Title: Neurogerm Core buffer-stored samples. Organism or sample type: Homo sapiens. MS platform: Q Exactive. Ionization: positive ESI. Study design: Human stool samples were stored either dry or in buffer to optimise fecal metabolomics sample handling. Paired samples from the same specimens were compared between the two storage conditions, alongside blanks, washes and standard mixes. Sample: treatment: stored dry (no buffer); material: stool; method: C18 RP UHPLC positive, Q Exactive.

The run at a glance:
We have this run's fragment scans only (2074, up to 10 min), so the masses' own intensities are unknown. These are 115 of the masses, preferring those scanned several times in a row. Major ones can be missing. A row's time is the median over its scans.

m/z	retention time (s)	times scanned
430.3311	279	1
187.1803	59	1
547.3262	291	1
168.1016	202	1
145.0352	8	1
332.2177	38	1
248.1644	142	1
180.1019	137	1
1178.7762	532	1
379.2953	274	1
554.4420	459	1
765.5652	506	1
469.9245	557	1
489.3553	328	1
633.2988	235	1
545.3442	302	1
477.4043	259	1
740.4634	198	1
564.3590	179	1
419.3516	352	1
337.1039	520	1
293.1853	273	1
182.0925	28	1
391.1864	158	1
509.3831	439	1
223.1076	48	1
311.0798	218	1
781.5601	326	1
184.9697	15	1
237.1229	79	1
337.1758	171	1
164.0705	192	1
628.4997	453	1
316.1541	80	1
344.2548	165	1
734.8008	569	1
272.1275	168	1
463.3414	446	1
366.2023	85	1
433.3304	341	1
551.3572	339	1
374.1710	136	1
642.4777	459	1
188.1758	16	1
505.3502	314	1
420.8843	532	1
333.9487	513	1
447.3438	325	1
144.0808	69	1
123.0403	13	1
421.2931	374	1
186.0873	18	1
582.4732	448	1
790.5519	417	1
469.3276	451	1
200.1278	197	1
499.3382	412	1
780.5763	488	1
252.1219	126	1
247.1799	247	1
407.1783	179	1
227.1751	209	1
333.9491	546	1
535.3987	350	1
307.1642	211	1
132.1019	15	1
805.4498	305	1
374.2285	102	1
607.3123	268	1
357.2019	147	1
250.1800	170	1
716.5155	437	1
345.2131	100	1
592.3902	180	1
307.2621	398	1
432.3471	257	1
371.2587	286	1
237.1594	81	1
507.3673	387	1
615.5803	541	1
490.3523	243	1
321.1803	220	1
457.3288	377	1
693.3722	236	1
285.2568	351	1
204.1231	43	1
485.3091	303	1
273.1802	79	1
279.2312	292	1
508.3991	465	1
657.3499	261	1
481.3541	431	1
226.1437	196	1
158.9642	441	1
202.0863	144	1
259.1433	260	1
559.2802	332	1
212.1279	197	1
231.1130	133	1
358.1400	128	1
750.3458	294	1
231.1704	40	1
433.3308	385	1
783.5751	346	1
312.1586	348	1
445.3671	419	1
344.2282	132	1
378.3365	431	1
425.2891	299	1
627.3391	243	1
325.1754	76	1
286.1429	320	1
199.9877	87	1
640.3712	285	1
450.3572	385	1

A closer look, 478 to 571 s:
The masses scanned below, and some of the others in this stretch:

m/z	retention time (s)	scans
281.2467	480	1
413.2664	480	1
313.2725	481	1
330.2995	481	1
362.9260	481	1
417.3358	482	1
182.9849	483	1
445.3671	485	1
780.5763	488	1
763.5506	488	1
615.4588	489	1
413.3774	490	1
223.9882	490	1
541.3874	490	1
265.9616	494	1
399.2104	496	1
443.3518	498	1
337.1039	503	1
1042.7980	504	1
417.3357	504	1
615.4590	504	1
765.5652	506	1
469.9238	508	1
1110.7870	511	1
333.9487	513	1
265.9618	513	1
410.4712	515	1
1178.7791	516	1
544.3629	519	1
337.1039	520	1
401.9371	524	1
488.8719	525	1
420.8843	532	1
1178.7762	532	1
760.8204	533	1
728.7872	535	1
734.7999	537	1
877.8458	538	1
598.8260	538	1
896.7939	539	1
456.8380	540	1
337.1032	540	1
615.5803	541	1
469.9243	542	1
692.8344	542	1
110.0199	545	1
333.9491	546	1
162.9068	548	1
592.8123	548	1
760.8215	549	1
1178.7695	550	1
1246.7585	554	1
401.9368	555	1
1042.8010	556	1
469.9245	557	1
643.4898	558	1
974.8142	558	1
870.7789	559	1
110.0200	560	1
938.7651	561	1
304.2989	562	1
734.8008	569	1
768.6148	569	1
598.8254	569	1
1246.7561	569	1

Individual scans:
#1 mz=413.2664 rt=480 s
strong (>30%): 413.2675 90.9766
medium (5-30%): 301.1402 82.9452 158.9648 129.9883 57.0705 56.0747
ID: Ion formula probably C24H38NaO4+.

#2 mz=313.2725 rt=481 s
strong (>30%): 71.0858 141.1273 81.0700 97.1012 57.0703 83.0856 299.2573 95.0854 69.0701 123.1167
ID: Ion formula C19H37O3+; adduct and structure open. Class: Fatty Acyls.
Possible structures for C19H36O3 [M+H]+ (probability): CCCCCCCCC1OC1CCCCCCCC(=O)OC: 11% | something else: 89%
Assigned peaks: 57.0703 C4H9+ | 69.0701 C5H9+ | 71.0858 C5H11+ | 81.0700 C6H9+ | 83.0856 C6H11+ | 95.0854 C7H11+ | 97.1012 C7H13+ | 123.1167 C9H15+ (loss of C10H22O3) | 141.1273 C9H17O+ (loss of C10H20O2) | 299.2573 C18H35O3+ (loss of CH2)

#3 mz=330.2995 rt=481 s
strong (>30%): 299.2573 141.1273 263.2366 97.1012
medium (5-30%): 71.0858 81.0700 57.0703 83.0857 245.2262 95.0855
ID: Ion formula C19H40NO3+; adduct and structure open.
Assigned peaks: 57.0703 C4H9+ | 71.0858 C5H11+ | 81.0700 C6H9+ | 83.0857 C6H11+ | 95.0855 C7H11+ | 97.1012 C7H13+ | 141.1273 C9H17O+ (loss of C10H23NO2) | 245.2262 C18H29+ | 263.2366 C18H31O+ | 299.2573 C18H35O3+ (loss of CH5N)

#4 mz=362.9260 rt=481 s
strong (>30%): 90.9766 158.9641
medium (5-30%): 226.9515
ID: Reads as salt cluster ion.

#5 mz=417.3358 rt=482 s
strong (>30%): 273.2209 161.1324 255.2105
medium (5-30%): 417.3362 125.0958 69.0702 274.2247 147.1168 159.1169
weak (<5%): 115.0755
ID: [M+H]+, C27H44O3, CC1CCC2(OC1)OC1CC3C4CCC5CC(O)CCC5(C)C4CCC3(C)C1C2C, Tigogenin [level 2]. Compound class: Lipids and lipid-like molecules > Prenol lipids.
Assigned peaks: 69.0702 C5H9+ | 115.0755 C6H11O2+ | 125.0958 C8H13O+ | 147.1168 C11H15+ | 159.1169 C12H15+ | 161.1324 C12H17+ | 255.2105 C19H27+ (loss of C8H18O3) | 273.2209 C19H29O+ (loss of C8H16O2) | 417.3362 precursor

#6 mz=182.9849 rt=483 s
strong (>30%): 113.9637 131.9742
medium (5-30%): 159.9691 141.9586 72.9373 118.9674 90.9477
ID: Reads as inorganic or metal-containing ion.

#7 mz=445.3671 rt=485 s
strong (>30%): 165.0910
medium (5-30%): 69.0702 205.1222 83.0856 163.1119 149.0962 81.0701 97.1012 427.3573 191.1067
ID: Ion formula C29H49O3+; adduct and structure open. Class: Prenol lipids.
Assigned peaks: 69.0702 C5H9+ | 81.0701 C6H9+ | 83.0856 C6H11+ | 97.1012 C7H13+ | 149.0962 C10H13O+ | 163.1119 C11H15O+ | 165.0910 C10H13O2+ | 191.1067 C12H15O2+ | 205.1222 C13H17O2+ | 427.3573 C29H47O2+ (loss of H2O)

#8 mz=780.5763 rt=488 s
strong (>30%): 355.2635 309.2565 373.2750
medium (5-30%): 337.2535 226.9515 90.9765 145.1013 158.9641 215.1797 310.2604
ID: C48H78NO7+; most likely C48H74O7 as [M+NH4]+. No structure assigned. Class: Steroids and steroid derivatives.
Possible structures for C48H74O7 [M+NH4]+ (probability): CC(CCC(=O)OC1CCC2(C)C(CCC3C2CC(=O)C2(C)C(C(C)CCC(=O)O)CCC32)C1)C1CCC2C3CCC4CC(O)CCC4(C)C3CC(=O)C12C (in silico): 15% | CC(CCC(=O)OC1CCC2(C)C(CC(=O)C3C2CCC2(C)C(C(C)CCC(=O)O)CCC32)C1)C1CCC2C3C(=O)CC4CC(O)CCC4(C)C3CCC12C: 3% | something else: 82%
Assigned peaks: 145.1013 C11H13+ | 215.1797 C16H23+ | 309.2565 C23H33+ | 337.2535 C24H33O+ | 355.2635 C24H35O2+ | 373.2750 C24H37O3+

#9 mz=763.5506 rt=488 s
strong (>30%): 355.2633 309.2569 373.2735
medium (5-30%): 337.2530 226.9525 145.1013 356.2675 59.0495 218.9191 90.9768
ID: Comes out with scan 8, and the two masses fit one molecule, C48H74O7, as [M+NH4]+ there and [M+H]+ here. That would make the ion C48H75O7+.
Possible structures for C48H74O7 [M+H]+ (probability): CC(CCC(=O)OC1CCC2(C)C(CC(=O)C3C2CCC2(C)C(C(C)CCC(=O)O)CCC32)C1)C1CCC2C3CCC4CC(O)CC(=O)C4(C)C3CCC12C: 14% | CC(CCC(=O)OC1CCC2(C)C(CC(=O)C3C2CCC2(C)C(C(C)CCC(=O)O)CCC32)C1)C1CCC2C3C(=O)CC4CC(O)CCC4(C)C3CCC12C: 5% | something else: 81%
Assigned peaks: 59.0495 C3H7O+ | 145.1013 C11H13+ | 309.2569 C23H33+ | 337.2530 C24H33O+ | 355.2633 C24H35O2+ | 373.2735 C24H37O3+

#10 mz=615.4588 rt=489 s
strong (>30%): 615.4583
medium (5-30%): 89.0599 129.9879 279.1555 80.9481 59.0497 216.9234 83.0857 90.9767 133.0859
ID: Ion formula probably C36H64NaO6+.
Assigned peaks: 59.0497 C3H7O+ | 83.0857 C6H11+ | 279.1555 C14H24NaO4+ | 615.4583 precursor

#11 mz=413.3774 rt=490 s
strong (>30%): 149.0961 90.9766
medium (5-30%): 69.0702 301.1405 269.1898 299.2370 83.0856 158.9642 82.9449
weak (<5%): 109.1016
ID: Ion formula probably C29H49O+.
Assigned peaks: 69.0702 C5H9+ | 83.0856 C6H11+ | 109.1016 C8H13+ | 149.0961 C10H13O+ | 299.2370 C21H31O+ (loss of C8H18)

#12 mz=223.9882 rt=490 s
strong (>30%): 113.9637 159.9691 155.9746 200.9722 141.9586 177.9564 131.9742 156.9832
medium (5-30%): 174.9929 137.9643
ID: Reads as inorganic or metal-containing ion.

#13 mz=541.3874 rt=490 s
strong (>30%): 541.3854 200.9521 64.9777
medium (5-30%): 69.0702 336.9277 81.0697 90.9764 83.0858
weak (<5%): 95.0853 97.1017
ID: Fragments with one fitting formula: 97.1017 C7H13+, 95.0853 C7H11+, 83.0858 C6H11+, 81.0697 C6H9+, 69.0702 C5H9+.

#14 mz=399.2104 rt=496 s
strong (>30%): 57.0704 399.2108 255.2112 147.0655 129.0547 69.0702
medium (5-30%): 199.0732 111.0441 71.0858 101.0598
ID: Fragments with one fitting formula: 129.0547 C6H9O3+, 111.0441 C6H7O2+, 101.0598 C5H9O2+, 71.0858 C5H11+, 69.0702 C5H9+, 57.0704 C4H9+.

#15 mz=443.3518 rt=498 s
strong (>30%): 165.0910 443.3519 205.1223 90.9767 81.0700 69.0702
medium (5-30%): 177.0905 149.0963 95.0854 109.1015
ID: Ion formula C29H47O3+; adduct and structure open. Class: Prenol lipids.
Possible structures (probability): 13'-carboxy-alpha-tocopherol, Cc1c(C)c2c(c(C)c1O)CCC(C)(CCCC(C)CCCC(C)CCCC(C)C(=O)O)O2 as [M+H-H2O]+: 17% | CC(C)=CCCC(C)=CCCC(C)=CCCC(C)(O)CCc1c(C)c(O)c(C)c(C)c1O as [M+H]+: 6% | CC(C=O)=CCCC(C)CCCC(C)CCCC1(C)CCc2c(C)c(O)c(C)c(C)c2O1 as [M+H]+ (in silico): 4% | something else: 73%
Assigned peaks: 69.0702 C5H9+ | 81.0700 C6H9+ | 95.0854 C7H11+ | 109.1015 C8H13+ | 149.0963 C10H13O+ | 165.0910 C10H13O2+ | 177.0905 C11H13O2+ | 205.1223 C13H17O2+ | 443.3519 precursor

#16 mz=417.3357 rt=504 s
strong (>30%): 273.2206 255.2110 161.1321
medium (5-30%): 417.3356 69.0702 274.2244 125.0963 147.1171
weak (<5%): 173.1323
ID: Tigogenin, C27H44O3, [M+H]+, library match (level 2). SMILES CC1CCC2(OC1)OC1CC3C4CCC5CC(O)CCC5(C)C4CCC3(C)C1C2C. Compound class: Lipids and lipid-like molecules > Prenol lipids.
Assigned peaks: 69.0702 C5H9+ | 125.0963 C8H13O+ | 147.1171 C11H15+ | 161.1321 C12H17+ | 173.1323 C13H17+ | 255.2110 C19H27+ (loss of C8H18O3) | 273.2206 C19H29O+ (loss of C8H16O2) | 417.3356 precursor

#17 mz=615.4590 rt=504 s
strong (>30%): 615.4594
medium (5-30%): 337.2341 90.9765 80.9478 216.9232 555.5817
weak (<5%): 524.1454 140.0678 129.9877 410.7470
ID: Ion formula probably C36H64NaO6+.

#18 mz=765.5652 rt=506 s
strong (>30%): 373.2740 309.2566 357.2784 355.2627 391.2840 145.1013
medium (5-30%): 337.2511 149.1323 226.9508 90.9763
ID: Ion formula probably C48H77O7+.
Possible structures for C48H76O7 [M+H]+ (probability): CC(CCC(=O)OC1CCC2(C)C(CCC3C2CC(O)C2(C)C(C(C)CCC(=O)O)CCC32)C1)C1CCC2C3CCC4CC(O)CCC4(C)C3CC(=O)C12C: 29% | CC(CCC(=O)O)C1CCC2C3C(O)CC4CC(OC(=O)CCC(C)C5CCC6C7CCC8CC(O)CCC8(C)C7CC(=O)C56C)CCC4(C)C3CCC12C (in silico): 4% | something else: 67%
Assigned peaks: 145.1013 C11H13+ | 149.1323 C11H17+ | 309.2566 C23H33+ | 337.2511 C24H33O+ | 355.2627 C24H35O2+ | 357.2784 C24H37O2+ | 373.2740 C24H37O3+ | 391.2840 C24H39O4+

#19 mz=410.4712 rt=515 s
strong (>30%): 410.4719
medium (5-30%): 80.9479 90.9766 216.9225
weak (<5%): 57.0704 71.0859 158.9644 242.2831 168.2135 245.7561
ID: Fragments with one fitting formula: 71.0859 C5H11+, 57.0704 C4H9+.

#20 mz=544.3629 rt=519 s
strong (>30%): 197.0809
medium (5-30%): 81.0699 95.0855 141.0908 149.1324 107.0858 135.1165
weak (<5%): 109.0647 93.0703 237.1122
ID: Candidate ion formulas, none certain: C32H50NO6+, score 0.84. Under C32H50NO6+: assigned ions: 237.1122 C13H17O4+, 197.0809 C10H13O4+, 149.1324 C11H17+, 141.0908 C8H13O2+, 135.1165 C10H15+, 109.0647 C7H9O+, 107.0858 C8H11+, 95.0855 C7H11+, 93.0703 C7H9+, 81.0699 C6H9+.

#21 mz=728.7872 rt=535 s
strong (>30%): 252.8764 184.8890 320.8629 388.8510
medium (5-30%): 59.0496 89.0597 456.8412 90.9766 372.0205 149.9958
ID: Fragments with one fitting formula: 89.0597 C4H9O2+, 59.0496 C3H7O+.

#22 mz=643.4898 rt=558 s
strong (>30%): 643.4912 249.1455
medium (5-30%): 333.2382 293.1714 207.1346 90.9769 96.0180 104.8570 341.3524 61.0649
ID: Candidate ion formulas, none certain: C35H67N2O8+, score 0.22. Fragments with one fitting formula: 61.0649 C3H9O+.

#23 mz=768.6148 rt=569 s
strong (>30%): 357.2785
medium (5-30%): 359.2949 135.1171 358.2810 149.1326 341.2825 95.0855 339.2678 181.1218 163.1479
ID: Tentatively CC(CCC(=O)O)C1CCC2C3CCC4CC(OC(=O)CCC(C)C5CCC6C7C(O)CC8CC(O)CCC8(C)C7CCC56C)CCC4(C)C3CCC12C or a related isomer (C48H78O6, [M+NH4]+). Class: Steroids and steroid derivatives.
Possible structures for C48H78O6 [M+NH4]+ (probability): CC(CCC(=O)O)C1CCC2C3CCC4CC(OC(=O)CCC(C)C5CCC6C7C(O)CC8CC(O)CCC8(C)C7CCC56C)CCC4(C)C3CCC12C: 6% | CC(CCC(=O)O)C1CCC2C3CCC4CC(OC(=O)CCC(C)C5CCC6C7CC(O)C8CC(O)CCC8(C)C7CCC56C)CCC4(C)C3CCC12C: 5% | CC(CCC(=O)OC1CCC2(C)C(C1)CC(O)C1C2CCC2(C)C(C(C)CCC(=O)O)CCC12)C1CCC2C3C(O)CC4CCCCC4(C)C3CCC12C: 4% | something else: 85%
Assigned peaks: 95.0855 C7H11+ | 135.1171 C10H15+ | 149.1326 C11H17+ | 163.1479 C12H19+ | 181.1218 C11H17O2+ | 339.2678 C24H35O+ | 341.2825 C24H37O+ | 357.2785 C24H37O2+ | 359.2949 C24H39O2+

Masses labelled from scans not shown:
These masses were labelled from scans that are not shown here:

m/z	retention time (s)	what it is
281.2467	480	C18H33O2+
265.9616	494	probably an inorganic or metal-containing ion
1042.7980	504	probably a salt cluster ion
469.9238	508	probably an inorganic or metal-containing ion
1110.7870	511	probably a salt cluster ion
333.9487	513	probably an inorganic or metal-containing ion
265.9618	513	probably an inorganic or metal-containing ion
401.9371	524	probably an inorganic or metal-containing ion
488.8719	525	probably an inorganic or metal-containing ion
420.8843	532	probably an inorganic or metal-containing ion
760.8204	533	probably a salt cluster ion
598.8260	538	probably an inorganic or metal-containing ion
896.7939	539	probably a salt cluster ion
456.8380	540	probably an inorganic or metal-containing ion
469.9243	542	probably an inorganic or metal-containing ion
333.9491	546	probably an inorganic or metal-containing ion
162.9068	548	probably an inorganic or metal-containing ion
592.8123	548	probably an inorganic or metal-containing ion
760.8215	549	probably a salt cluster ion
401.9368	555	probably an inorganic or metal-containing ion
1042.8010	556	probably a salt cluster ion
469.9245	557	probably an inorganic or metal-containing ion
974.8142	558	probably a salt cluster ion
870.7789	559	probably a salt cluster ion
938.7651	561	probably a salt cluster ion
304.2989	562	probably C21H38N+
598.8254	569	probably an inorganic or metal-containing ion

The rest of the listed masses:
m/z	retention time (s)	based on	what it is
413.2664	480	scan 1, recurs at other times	tentatively C24H38NaO4+ (perhaps background, or a peak's tail)
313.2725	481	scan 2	C19H37O3+
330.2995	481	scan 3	C19H40NO3+
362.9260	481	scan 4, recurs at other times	probably a salt cluster ion (perhaps background, or a peak's tail)
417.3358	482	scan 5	putatively Tigogenin, C27H44O3 [M+H]+
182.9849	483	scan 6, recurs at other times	probably an inorganic or metal-containing ion (perhaps background, or a peak's tail)
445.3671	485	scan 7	C29H49O3+
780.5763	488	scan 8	probably C48H74O7 [M+NH4]+
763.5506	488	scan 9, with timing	probably [M+H]+ of the molecule that gives 780.5763 (C48H74O7)
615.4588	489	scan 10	tentatively C36H64NaO6+
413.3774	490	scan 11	tentatively C29H49O+
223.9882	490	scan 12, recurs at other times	probably an inorganic or metal-containing ion (perhaps background, or a peak's tail)
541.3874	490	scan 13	unlabelled
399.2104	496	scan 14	unlabelled
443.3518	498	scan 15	C29H47O3+
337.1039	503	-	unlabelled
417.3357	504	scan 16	putatively Tigogenin, C27H44O3 [M+H]+
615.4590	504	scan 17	tentatively C36H64NaO6+
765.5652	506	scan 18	tentatively C48H77O7+
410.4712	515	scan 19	unlabelled
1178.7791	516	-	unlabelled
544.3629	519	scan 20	unlabelled
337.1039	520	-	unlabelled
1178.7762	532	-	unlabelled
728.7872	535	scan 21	unlabelled
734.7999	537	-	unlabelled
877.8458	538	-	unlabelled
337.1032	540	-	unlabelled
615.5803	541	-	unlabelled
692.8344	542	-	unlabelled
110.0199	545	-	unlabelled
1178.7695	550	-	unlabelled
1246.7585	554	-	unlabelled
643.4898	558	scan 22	unlabelled
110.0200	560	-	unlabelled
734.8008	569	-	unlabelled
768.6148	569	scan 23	tentatively CC(CCC(=O)O)C1CCC2C3CCC4CC(OC(=O)CCC(C)C5CCC6C7C(O)CC8CC(O)CCC8(C)C7CCC56C)CCC4(C)C3CCC12C or an isomer, C48H78O6 [M+NH4]+
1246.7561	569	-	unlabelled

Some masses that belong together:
- At 488 s, 2 masses probably come from one molecule, C48H74O7: 780.5763 [M+NH4]+ and 763.5506 [M+H]+.